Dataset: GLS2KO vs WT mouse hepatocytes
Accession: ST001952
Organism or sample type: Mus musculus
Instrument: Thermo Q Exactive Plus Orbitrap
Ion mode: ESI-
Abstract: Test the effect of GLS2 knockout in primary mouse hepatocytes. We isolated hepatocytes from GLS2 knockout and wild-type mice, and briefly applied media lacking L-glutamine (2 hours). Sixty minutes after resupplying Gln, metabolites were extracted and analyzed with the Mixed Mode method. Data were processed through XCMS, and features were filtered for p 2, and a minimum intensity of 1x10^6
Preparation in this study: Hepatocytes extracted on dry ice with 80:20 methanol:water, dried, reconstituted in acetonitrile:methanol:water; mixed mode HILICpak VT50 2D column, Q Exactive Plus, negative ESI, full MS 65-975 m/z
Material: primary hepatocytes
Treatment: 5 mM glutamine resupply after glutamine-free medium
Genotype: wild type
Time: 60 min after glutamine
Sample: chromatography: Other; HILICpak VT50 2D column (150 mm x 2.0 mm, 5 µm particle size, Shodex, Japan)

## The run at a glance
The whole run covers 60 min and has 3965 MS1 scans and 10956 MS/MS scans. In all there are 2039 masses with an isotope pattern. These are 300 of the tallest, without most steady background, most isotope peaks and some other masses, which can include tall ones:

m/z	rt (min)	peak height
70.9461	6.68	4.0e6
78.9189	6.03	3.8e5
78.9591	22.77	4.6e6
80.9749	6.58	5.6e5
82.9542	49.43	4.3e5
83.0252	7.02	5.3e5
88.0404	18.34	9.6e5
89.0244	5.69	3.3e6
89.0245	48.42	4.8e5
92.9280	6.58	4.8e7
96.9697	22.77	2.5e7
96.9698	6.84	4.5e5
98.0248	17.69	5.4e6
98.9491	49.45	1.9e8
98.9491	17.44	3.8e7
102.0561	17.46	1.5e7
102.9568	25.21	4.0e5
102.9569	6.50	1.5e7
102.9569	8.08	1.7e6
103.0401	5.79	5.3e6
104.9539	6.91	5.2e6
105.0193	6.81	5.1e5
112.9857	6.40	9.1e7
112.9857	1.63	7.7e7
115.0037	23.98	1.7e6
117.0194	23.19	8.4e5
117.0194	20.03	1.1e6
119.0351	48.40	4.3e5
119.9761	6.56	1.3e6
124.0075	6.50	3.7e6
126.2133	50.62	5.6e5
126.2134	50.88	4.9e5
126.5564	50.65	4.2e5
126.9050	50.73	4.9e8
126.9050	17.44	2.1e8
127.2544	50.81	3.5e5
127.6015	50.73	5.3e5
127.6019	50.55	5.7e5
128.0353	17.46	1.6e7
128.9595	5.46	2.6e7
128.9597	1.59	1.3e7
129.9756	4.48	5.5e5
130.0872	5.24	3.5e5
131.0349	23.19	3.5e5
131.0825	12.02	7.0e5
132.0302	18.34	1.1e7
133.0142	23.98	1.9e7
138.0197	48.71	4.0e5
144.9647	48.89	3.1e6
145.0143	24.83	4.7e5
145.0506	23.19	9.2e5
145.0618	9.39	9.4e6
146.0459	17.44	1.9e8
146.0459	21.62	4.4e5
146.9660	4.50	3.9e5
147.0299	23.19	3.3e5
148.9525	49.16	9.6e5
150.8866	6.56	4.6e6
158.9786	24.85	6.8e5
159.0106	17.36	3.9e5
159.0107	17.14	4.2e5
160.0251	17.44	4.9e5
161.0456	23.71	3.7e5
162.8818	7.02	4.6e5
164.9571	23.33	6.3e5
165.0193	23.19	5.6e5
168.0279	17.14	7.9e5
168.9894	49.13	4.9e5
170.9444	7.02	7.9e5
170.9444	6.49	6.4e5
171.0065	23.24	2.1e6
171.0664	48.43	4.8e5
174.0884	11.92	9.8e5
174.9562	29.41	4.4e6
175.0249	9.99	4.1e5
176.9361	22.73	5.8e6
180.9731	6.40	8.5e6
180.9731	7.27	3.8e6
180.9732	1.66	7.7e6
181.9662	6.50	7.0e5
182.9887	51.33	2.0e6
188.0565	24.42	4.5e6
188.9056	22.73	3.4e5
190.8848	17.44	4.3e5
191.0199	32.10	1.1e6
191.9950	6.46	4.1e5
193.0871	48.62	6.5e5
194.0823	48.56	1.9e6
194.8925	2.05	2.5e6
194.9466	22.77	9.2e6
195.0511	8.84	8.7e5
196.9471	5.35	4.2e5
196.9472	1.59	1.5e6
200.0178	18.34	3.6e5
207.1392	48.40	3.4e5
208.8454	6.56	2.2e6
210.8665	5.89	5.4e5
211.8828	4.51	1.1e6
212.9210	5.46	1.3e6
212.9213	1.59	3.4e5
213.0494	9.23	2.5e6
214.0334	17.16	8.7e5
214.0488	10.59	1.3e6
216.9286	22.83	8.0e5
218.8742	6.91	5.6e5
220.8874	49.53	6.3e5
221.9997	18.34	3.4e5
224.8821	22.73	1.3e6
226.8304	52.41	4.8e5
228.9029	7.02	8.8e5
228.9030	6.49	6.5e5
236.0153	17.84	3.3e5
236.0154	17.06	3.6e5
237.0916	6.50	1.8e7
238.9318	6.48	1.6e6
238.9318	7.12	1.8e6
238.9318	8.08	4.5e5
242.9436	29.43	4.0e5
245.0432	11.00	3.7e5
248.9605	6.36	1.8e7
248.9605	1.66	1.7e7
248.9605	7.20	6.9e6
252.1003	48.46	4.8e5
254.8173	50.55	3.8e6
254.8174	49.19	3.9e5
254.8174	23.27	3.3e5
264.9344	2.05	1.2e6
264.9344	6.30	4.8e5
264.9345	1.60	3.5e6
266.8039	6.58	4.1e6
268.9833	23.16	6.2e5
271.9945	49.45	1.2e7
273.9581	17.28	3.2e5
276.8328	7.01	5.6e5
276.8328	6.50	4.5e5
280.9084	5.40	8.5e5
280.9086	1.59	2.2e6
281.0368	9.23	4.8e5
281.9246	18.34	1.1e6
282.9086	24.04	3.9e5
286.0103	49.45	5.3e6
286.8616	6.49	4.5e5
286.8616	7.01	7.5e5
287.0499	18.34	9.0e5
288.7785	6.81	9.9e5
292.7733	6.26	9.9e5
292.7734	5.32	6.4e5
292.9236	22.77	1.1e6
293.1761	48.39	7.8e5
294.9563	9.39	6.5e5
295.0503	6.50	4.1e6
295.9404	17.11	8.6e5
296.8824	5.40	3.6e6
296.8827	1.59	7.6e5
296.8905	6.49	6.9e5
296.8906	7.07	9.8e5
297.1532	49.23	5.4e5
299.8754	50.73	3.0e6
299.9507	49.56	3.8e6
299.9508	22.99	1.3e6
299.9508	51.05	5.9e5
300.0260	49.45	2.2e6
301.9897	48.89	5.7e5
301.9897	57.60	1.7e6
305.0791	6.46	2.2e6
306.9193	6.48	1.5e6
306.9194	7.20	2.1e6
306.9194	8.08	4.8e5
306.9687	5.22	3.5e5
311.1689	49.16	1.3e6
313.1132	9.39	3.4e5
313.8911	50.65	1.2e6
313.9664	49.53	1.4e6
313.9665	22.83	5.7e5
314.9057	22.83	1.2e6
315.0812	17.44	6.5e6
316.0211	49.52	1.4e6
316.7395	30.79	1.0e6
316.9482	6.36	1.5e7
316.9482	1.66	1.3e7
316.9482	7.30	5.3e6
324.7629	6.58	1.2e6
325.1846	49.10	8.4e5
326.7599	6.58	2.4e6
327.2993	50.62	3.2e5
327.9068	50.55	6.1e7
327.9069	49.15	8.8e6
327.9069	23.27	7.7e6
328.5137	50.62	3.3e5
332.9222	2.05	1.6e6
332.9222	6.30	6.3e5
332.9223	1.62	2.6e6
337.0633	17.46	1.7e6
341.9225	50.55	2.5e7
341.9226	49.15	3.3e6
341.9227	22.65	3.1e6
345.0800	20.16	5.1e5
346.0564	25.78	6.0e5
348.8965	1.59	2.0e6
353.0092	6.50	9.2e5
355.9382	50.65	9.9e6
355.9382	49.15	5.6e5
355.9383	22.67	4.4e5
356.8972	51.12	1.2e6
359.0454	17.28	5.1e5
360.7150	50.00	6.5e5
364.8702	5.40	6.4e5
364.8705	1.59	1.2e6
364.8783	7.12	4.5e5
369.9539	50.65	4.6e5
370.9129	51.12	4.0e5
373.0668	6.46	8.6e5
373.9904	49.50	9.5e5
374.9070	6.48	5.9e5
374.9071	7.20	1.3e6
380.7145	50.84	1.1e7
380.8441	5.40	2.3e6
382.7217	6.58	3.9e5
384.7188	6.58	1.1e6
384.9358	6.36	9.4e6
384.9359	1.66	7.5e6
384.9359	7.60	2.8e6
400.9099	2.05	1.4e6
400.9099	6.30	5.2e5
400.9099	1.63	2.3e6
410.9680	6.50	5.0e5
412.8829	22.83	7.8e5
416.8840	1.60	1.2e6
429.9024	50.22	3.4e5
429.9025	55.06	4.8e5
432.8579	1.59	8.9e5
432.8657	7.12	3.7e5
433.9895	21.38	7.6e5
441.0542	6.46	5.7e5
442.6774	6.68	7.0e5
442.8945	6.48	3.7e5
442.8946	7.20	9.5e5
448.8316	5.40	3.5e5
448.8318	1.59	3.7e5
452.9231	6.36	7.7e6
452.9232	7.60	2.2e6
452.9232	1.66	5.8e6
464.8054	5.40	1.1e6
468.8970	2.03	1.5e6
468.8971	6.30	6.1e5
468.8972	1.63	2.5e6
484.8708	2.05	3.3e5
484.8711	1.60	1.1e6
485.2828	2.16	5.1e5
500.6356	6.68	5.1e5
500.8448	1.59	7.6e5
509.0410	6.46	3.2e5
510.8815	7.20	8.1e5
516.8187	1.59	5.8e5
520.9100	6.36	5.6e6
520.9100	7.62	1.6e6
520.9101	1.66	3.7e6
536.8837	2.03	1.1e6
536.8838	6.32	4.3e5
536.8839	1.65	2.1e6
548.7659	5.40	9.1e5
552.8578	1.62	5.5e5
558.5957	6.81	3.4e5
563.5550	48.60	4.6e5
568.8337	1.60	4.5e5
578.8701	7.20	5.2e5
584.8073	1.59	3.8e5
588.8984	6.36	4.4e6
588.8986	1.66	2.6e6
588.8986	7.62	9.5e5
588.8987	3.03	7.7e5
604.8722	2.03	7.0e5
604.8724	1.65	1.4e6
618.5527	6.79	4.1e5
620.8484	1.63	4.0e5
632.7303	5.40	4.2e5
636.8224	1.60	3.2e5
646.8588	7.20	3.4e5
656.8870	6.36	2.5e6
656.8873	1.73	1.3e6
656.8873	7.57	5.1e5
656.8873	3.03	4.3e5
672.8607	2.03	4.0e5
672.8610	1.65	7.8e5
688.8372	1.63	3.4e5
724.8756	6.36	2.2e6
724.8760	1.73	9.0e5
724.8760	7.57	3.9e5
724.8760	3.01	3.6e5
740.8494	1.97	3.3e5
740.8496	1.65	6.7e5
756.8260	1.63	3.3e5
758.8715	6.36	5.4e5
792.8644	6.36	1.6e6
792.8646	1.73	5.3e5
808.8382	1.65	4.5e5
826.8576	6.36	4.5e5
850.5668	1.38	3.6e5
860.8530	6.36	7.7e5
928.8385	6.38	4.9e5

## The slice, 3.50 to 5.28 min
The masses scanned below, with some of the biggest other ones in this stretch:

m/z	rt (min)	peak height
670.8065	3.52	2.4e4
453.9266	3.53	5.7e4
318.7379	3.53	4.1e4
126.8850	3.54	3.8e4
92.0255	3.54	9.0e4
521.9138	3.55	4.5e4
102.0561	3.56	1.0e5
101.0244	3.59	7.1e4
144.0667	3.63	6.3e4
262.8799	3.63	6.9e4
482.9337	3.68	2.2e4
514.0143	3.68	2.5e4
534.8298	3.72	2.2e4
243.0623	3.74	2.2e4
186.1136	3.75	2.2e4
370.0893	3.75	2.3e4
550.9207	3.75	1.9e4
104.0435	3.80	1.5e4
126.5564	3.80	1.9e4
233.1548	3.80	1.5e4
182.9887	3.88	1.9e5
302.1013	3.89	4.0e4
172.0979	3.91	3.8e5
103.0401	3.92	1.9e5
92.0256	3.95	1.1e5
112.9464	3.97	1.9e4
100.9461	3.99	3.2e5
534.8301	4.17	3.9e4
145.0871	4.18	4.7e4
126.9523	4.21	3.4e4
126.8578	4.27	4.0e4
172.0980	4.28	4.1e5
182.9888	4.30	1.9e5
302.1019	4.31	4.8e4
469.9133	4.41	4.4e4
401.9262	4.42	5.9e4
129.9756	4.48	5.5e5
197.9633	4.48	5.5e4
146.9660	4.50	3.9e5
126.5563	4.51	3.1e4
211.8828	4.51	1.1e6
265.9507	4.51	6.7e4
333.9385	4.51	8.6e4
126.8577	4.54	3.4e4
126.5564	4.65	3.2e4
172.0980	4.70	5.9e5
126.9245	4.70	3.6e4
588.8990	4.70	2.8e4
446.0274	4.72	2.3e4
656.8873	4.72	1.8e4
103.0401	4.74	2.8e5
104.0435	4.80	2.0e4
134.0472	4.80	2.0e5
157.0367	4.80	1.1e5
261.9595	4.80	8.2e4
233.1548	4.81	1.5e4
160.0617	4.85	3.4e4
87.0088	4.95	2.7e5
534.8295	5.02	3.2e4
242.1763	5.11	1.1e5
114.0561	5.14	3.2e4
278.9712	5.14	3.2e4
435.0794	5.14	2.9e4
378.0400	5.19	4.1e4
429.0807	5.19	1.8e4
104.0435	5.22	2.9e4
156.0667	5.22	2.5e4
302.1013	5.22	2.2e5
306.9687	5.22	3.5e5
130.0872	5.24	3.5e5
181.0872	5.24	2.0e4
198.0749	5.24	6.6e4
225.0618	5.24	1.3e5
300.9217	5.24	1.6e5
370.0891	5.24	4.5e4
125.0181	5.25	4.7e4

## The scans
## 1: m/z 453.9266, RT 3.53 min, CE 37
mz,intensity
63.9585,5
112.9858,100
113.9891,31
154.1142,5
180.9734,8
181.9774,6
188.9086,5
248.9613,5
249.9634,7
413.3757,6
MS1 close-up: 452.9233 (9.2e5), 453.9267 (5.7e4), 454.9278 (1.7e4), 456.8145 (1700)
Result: Likely inorganic or metal-containing ion.

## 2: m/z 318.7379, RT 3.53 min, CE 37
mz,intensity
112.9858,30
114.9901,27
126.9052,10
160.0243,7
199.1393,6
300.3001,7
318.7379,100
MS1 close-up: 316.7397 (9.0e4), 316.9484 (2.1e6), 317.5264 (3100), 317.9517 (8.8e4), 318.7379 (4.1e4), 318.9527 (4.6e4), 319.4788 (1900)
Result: Likely inorganic or metal-containing ion. The spectrum may be mixed.

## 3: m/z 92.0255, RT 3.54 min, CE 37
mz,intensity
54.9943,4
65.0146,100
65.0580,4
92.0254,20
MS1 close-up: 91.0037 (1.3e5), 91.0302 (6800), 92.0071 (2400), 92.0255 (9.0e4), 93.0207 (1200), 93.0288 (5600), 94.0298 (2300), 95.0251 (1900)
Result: Likely formula C4H3N3 ([M-H]-, ion C4H2N3-).
Candidates for C4H3N3 [M-H]-, with the chance of each: 0.26 2-(aminomethylidene)propanedinitrile, N#CC(C#N)=CN; 0.04 1H-pyrazole-3-carbonitrile, N#Cc1cc[nH]n1; 0.70 not listed
Assigned peaks: 92.0254: C4H2N3- (precursor); 65.0146: C3HN2- (HCN lost)

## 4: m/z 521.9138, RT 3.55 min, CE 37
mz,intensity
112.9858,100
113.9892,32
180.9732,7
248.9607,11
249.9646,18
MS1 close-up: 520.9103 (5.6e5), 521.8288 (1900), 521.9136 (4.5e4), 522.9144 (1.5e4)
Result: Likely inorganic or metal-containing ion.

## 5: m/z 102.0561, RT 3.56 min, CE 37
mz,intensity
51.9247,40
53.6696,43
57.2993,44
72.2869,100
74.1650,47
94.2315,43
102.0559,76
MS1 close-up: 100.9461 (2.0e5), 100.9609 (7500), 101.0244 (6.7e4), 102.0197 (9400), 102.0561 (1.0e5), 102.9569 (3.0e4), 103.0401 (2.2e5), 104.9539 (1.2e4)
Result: Composition C4H8NO2-; not identified further. May be an in-source fragment. Much of the strong signal is not assigned to this ion.

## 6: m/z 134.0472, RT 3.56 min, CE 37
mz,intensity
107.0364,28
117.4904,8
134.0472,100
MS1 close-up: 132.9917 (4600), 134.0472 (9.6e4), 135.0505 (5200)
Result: [M-H]- of C5H5N5; best candidate, uncertain: Adenine, Nc1nc[nH]c2ncnc1-2. A better scan would help confirm this.
Candidates for C5H5N5 [M-H]-, with the chance of each: 0.67 Adenine, Nc1nc[nH]c2ncnc1-2; 0.05 1H-Pyrazolo[3,4-d]pyrimidin-4-amine, Nc1ncnc2[nH]ncc12; 0.28 not listed
Assigned peaks: 134.0472: C5H4N5- (precursor); 107.0364: C4H3N4- (HCN lost)

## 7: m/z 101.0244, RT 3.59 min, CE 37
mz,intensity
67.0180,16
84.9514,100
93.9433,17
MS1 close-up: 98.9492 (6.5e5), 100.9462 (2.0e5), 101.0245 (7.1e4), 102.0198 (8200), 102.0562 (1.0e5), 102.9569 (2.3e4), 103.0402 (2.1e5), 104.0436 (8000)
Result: Likely formula C4H6O3 ([M-H]-, ion C4H5O3-). The spectrum may be mixed.

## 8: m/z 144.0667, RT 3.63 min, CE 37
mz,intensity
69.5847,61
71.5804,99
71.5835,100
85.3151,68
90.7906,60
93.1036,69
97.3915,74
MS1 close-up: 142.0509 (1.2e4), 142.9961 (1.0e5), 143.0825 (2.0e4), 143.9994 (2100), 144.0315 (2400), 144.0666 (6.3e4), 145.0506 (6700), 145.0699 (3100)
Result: Composition C6H10NO3-; not identified further. A better scan would help confirm this. Much of the strong signal is not assigned to this ion.

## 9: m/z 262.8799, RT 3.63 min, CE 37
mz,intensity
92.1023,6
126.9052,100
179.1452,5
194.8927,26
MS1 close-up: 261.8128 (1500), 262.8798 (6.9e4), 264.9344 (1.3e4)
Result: Likely inorganic or metal-containing ion.

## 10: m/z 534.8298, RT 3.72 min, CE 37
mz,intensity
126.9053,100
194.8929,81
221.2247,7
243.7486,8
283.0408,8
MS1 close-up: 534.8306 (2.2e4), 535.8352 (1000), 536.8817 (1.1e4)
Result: Likely inorganic or metal-containing ion.

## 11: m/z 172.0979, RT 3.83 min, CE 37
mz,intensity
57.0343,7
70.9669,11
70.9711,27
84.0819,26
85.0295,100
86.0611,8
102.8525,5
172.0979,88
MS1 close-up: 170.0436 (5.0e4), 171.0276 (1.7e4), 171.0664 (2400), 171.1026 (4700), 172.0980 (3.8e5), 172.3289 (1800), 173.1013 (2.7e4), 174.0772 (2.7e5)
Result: Likely formula C8H15NO3 ([M-H]-, ion C8H14NO3-).
Candidates for C8H15NO3 [M-H]-, with the chance of each: 0.32 CC(C)(C(=O)O)N1CCOCC1; 0.68 not listed
Assigned peaks: 172.0979: C8H14NO3- (precursor); 86.0611: C4H8NO- (C4H6O2 lost); 85.0295: C4H5O2- (C4H9NO lost); 84.0819: C5H10N- (C3H4O3 lost); 57.0343: C3H5O- (C5H9NO2 lost)

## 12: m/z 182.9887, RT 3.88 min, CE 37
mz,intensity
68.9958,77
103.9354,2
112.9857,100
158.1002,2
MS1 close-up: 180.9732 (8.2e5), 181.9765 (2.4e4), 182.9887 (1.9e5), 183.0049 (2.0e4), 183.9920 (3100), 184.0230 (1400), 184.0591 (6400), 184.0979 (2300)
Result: Composition C3HF6O2-; not identified further.
Assigned peaks: 112.9857: C2F3O2- (CHF3 lost); 68.9958: CF3- (C2HF3O2 lost)

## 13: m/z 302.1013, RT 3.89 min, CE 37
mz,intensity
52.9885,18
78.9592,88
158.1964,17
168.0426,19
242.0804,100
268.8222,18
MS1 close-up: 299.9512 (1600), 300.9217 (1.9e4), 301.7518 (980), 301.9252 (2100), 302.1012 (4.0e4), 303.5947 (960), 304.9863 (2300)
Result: Composition C9H21NO8P-; not identified further. Class: Organic phosphoric acids and derivatives.
Candidates, with the chance of each: 0.28 Glycero-3-phosphocholine, C[N+](C)(C)CCOP(=O)([O-])OCC(O)CO as [M+HCOO]-; 0.09 CN(C)CCOP(=O)(O)OCC(O)CO as [M+CH3COO]-; 0.05 beta-glycerylphosphocholine, C[N+](C)(C)CCOP(=O)([O-])OC(CO)CO as [M+HCOO]-; 0.58 not listed
Assigned peaks: 242.0804: C7H17NO6P- (C2H4O2 lost); 168.0426: C4H11NO4P- (C5H10O4 lost); 78.9592: O3P-

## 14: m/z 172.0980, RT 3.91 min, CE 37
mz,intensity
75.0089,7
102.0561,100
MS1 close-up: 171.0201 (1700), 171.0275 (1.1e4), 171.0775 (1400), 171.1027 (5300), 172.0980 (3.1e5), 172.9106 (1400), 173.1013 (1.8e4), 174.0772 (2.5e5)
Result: Likely formula C8H15NO3 ([M-H]-, ion C8H14NO3-). Class: Carboxylic acids and derivatives.
Assigned peaks: 102.0561: C4H8NO2- (C4H6O lost); 75.0089: C2H3O3- (C6H11N lost)

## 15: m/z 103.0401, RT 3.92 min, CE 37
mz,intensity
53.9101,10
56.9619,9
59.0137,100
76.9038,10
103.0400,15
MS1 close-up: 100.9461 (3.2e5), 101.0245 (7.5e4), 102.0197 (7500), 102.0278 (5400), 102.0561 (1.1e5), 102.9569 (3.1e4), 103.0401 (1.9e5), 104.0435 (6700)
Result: Composition C4H7O3-; not identified further.
Assigned peaks: 103.0400: C4H7O3- (precursor); 59.0137: C2H3O2- (C2H4O lost)

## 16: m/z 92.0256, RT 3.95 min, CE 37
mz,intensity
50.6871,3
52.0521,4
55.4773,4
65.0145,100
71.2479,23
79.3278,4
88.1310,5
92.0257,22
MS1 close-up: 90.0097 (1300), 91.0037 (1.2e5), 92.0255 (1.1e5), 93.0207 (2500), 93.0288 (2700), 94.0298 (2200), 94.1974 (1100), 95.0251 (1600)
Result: Likely formula C4H3N3 ([M-H]-, ion C4H2N3-). Class: Organonitrogen compounds. A better scan would help confirm this.
Candidates for C4H3N3 [M-H]-, with the chance of each: 0.43 2-(aminomethylidene)propanedinitrile, N#CC(C#N)=CN; 0.04 2-aminobut-2-enedinitrile, N#CC=C(N)C#N; 0.03 1H-pyrazole-4-carbonitrile, N#Cc1cn[nH]c1; 0.50 not listed
Assigned peaks: 92.0257: C4H2N3- (precursor); 65.0145: C3HN2- (HCN lost)

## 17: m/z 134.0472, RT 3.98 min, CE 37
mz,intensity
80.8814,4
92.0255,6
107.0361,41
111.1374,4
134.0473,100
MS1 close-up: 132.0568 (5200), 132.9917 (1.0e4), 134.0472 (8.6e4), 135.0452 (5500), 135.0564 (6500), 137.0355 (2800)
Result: Composition C5H4N5-; not identified further.
Assigned peaks: 134.0473: C5H4N5- (precursor); 107.0361: C4H3N4- (HCN lost); 92.0255: C4H2N3- (CH2N2 lost)

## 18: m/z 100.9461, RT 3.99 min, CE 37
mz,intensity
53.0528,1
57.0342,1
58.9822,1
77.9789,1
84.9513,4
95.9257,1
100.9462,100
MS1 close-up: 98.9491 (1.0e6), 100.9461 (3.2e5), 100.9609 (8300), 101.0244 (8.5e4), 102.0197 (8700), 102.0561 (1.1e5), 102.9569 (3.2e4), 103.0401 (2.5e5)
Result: Likely inorganic or metal-containing ion.

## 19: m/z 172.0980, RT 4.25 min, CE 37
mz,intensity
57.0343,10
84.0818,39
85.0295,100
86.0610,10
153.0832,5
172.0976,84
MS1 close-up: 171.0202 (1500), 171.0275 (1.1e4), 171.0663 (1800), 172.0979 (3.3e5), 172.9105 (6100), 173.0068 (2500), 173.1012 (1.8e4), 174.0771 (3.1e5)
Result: Likely formula C8H15NO3 ([M-H]-, ion C8H14NO3-).
Candidates for C8H15NO3 [M-H]-, with the chance of each: 0.33 CC(C)(C(=O)O)N1CCOCC1; 0.67 not listed
Assigned peaks: 172.0976: C8H14NO3- (precursor); 86.0610: C4H8NO- (C4H6O2 lost); 85.0295: C4H5O2- (C4H9NO lost); 84.0818: C5H10N- (C3H4O3 lost); 57.0343: C3H5O- (C5H9NO2 lost)

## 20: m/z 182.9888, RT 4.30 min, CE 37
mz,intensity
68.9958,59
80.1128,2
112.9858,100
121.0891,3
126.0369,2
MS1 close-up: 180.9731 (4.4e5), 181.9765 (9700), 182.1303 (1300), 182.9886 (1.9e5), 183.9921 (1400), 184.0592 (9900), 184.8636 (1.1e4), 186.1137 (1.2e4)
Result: Composition C3HF6O2-; not identified further.
Assigned peaks: 112.9858: C2F3O2- (CHF3 lost); 68.9958: CF3- (C2HF3O2 lost)

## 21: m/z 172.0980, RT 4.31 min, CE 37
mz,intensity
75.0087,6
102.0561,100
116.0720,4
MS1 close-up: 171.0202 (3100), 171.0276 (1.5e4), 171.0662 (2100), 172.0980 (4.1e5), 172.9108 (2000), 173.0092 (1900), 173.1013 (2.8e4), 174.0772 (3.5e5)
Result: Likely formula C8H15NO3 ([M-H]-, ion C8H14NO3-). Class: Carboxylic acids and derivatives.
Assigned peaks: 102.0561: C4H8NO2- (C4H6O lost); 75.0087: C2H3O3- (C6H11N lost)

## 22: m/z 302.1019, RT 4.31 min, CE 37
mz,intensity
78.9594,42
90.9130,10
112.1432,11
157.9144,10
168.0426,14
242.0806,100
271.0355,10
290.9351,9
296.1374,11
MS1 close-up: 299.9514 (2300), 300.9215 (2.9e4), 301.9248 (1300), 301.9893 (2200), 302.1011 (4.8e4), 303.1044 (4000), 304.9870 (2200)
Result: Composition C9H21NO8P-; not identified further.
Candidates, with the chance of each: 0.28 Glycero-3-phosphocholine, C[N+](C)(C)CCOP(=O)([O-])OCC(O)CO as [M+HCOO]-; 0.09 CN(C)CCOP(=O)(O)OCC(O)CO as [M+CH3COO]-; 0.05 beta-glycerylphosphocholine, C[N+](C)(C)CCOP(=O)([O-])OC(CO)CO as [M+HCOO]-; 0.58 not listed
Assigned peaks: 242.0806: C7H17NO6P- (C2H4O2 lost); 168.0426: C4H11NO4P- (C5H10O4 lost); 78.9594: O3P-

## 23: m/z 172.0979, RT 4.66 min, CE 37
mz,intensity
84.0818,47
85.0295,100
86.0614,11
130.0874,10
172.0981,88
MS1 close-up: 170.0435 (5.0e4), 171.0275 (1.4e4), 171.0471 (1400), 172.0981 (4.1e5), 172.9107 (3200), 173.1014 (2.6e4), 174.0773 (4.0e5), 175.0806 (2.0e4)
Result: Likely formula C8H15NO3 ([M-H]-, ion C8H14NO3-).
Candidates for C8H15NO3 [M-H]-, with the chance of each: 0.33 CC(C)(C(=O)O)N1CCOCC1; 0.67 not listed
Assigned peaks: 172.0981: C8H14NO3- (precursor); 130.0874: C6H12NO2- (C2H2O lost); 86.0614: C4H8NO- (C4H6O2 lost); 85.0295: C4H5O2- (C4H9NO lost); 84.0818: C5H10N- (C3H4O3 lost)

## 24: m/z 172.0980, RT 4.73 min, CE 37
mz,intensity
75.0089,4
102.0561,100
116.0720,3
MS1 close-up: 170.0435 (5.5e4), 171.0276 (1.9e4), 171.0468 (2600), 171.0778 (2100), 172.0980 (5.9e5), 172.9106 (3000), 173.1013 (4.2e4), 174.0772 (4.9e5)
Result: Likely formula C8H15NO3 ([M-H]-, ion C8H14NO3-). Class: Carboxylic acids and derivatives.
Assigned peaks: 102.0561: C4H8NO2- (C4H6O lost)

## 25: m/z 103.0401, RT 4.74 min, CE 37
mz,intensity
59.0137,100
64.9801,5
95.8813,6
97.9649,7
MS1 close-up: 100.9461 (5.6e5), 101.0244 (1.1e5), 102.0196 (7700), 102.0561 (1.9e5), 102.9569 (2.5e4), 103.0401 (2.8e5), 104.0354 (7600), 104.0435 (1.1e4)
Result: Composition C4H7O3-; not identified further.
Assigned peaks: 59.0137: C2H3O2- (C2H4O lost)

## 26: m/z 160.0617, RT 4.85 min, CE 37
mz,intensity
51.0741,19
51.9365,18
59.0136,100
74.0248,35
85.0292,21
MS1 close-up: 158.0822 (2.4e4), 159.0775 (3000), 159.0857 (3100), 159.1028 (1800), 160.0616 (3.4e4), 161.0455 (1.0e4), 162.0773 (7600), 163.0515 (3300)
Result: Composition C6H10NO4-; not identified further.
Assigned peaks: 85.0292: C4H5O2- (C2H5NO2 lost); 74.0248: C2H4NO2- (C4H6O2 lost); 59.0136: C2H3O2- (C4H7NO2 lost)

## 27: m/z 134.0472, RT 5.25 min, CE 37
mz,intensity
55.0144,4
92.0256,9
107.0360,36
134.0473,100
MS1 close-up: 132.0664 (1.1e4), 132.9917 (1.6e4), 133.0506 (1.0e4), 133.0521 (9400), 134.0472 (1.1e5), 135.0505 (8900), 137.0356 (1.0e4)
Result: Composition C5H4N5-; not identified further.
Assigned peaks: 134.0473: C5H4N5- (precursor); 107.0360: C4H3N4- (HCN lost); 92.0256: C4H2N3- (CH2N2 lost)

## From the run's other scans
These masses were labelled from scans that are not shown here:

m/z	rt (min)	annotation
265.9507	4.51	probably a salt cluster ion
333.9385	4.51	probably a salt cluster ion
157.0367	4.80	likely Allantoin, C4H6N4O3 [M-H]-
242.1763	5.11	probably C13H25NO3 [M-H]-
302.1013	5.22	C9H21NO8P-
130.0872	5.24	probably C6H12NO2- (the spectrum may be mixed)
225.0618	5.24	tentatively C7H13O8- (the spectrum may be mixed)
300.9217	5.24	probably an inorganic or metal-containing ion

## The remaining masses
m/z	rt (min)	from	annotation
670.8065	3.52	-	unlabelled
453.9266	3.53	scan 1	probably an inorganic or metal-containing ion
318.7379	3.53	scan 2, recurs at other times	probably an inorganic or metal-containing ion (perhaps background, or a peak's tail)
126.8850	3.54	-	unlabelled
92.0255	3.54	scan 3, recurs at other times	probably C4H3N3 [M-H]- (perhaps background, or a peak's tail)
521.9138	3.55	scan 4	probably an inorganic or metal-containing ion
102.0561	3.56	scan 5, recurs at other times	probably C4H8NO2- (the spectrum may be mixed) (perhaps background, or a peak's tail)
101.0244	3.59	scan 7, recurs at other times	probably C4H6O3 [M-H]- (the spectrum may be mixed) (perhaps background, or a peak's tail)
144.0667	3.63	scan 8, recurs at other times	probably C6H10NO3- (the spectrum may be mixed) (perhaps background, or a peak's tail)
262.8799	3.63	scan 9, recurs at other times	probably an inorganic or metal-containing ion (perhaps background, or a peak's tail)
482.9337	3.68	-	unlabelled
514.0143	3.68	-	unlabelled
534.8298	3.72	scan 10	probably an inorganic or metal-containing ion
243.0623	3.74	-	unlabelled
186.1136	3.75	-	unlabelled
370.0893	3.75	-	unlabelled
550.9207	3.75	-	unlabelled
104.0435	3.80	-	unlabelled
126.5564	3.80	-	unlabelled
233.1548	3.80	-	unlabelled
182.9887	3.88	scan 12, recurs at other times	C3HF6O2- (perhaps background, or a peak's tail)
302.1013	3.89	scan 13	C9H21NO8P-
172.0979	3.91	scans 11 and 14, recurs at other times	probably C8H15NO3 [M-H]- (perhaps background, or a peak's tail)
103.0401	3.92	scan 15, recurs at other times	C4H7O3- (perhaps background, or a peak's tail)
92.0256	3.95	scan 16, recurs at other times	probably C4H3N3 [M-H]- (perhaps background, or a peak's tail)
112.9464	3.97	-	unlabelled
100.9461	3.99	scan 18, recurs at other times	probably an inorganic or metal-containing ion (perhaps background, or a peak's tail)
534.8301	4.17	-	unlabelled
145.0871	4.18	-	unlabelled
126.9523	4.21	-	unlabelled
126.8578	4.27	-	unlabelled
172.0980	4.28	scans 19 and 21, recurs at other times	probably C8H15NO3 [M-H]- (perhaps background, or a peak's tail)
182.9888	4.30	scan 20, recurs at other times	C3HF6O2- (perhaps background, or a peak's tail)
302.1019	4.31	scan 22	C9H21NO8P-
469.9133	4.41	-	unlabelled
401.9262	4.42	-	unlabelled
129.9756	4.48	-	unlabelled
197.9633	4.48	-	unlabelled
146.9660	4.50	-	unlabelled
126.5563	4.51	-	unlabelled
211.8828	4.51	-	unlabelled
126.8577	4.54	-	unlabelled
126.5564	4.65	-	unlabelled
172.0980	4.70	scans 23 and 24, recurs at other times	probably C8H15NO3 [M-H]- (perhaps background, or a peak's tail)
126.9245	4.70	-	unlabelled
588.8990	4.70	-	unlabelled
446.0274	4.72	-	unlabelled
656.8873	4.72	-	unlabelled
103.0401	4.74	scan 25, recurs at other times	C4H7O3- (perhaps background, or a peak's tail)
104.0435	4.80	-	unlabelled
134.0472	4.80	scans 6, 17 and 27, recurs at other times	tentatively Adenine, C5H5N5 [M-H]- (perhaps background, or a peak's tail)
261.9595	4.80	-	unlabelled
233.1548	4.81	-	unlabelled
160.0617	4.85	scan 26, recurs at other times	C6H10NO4- (perhaps background, or a peak's tail)
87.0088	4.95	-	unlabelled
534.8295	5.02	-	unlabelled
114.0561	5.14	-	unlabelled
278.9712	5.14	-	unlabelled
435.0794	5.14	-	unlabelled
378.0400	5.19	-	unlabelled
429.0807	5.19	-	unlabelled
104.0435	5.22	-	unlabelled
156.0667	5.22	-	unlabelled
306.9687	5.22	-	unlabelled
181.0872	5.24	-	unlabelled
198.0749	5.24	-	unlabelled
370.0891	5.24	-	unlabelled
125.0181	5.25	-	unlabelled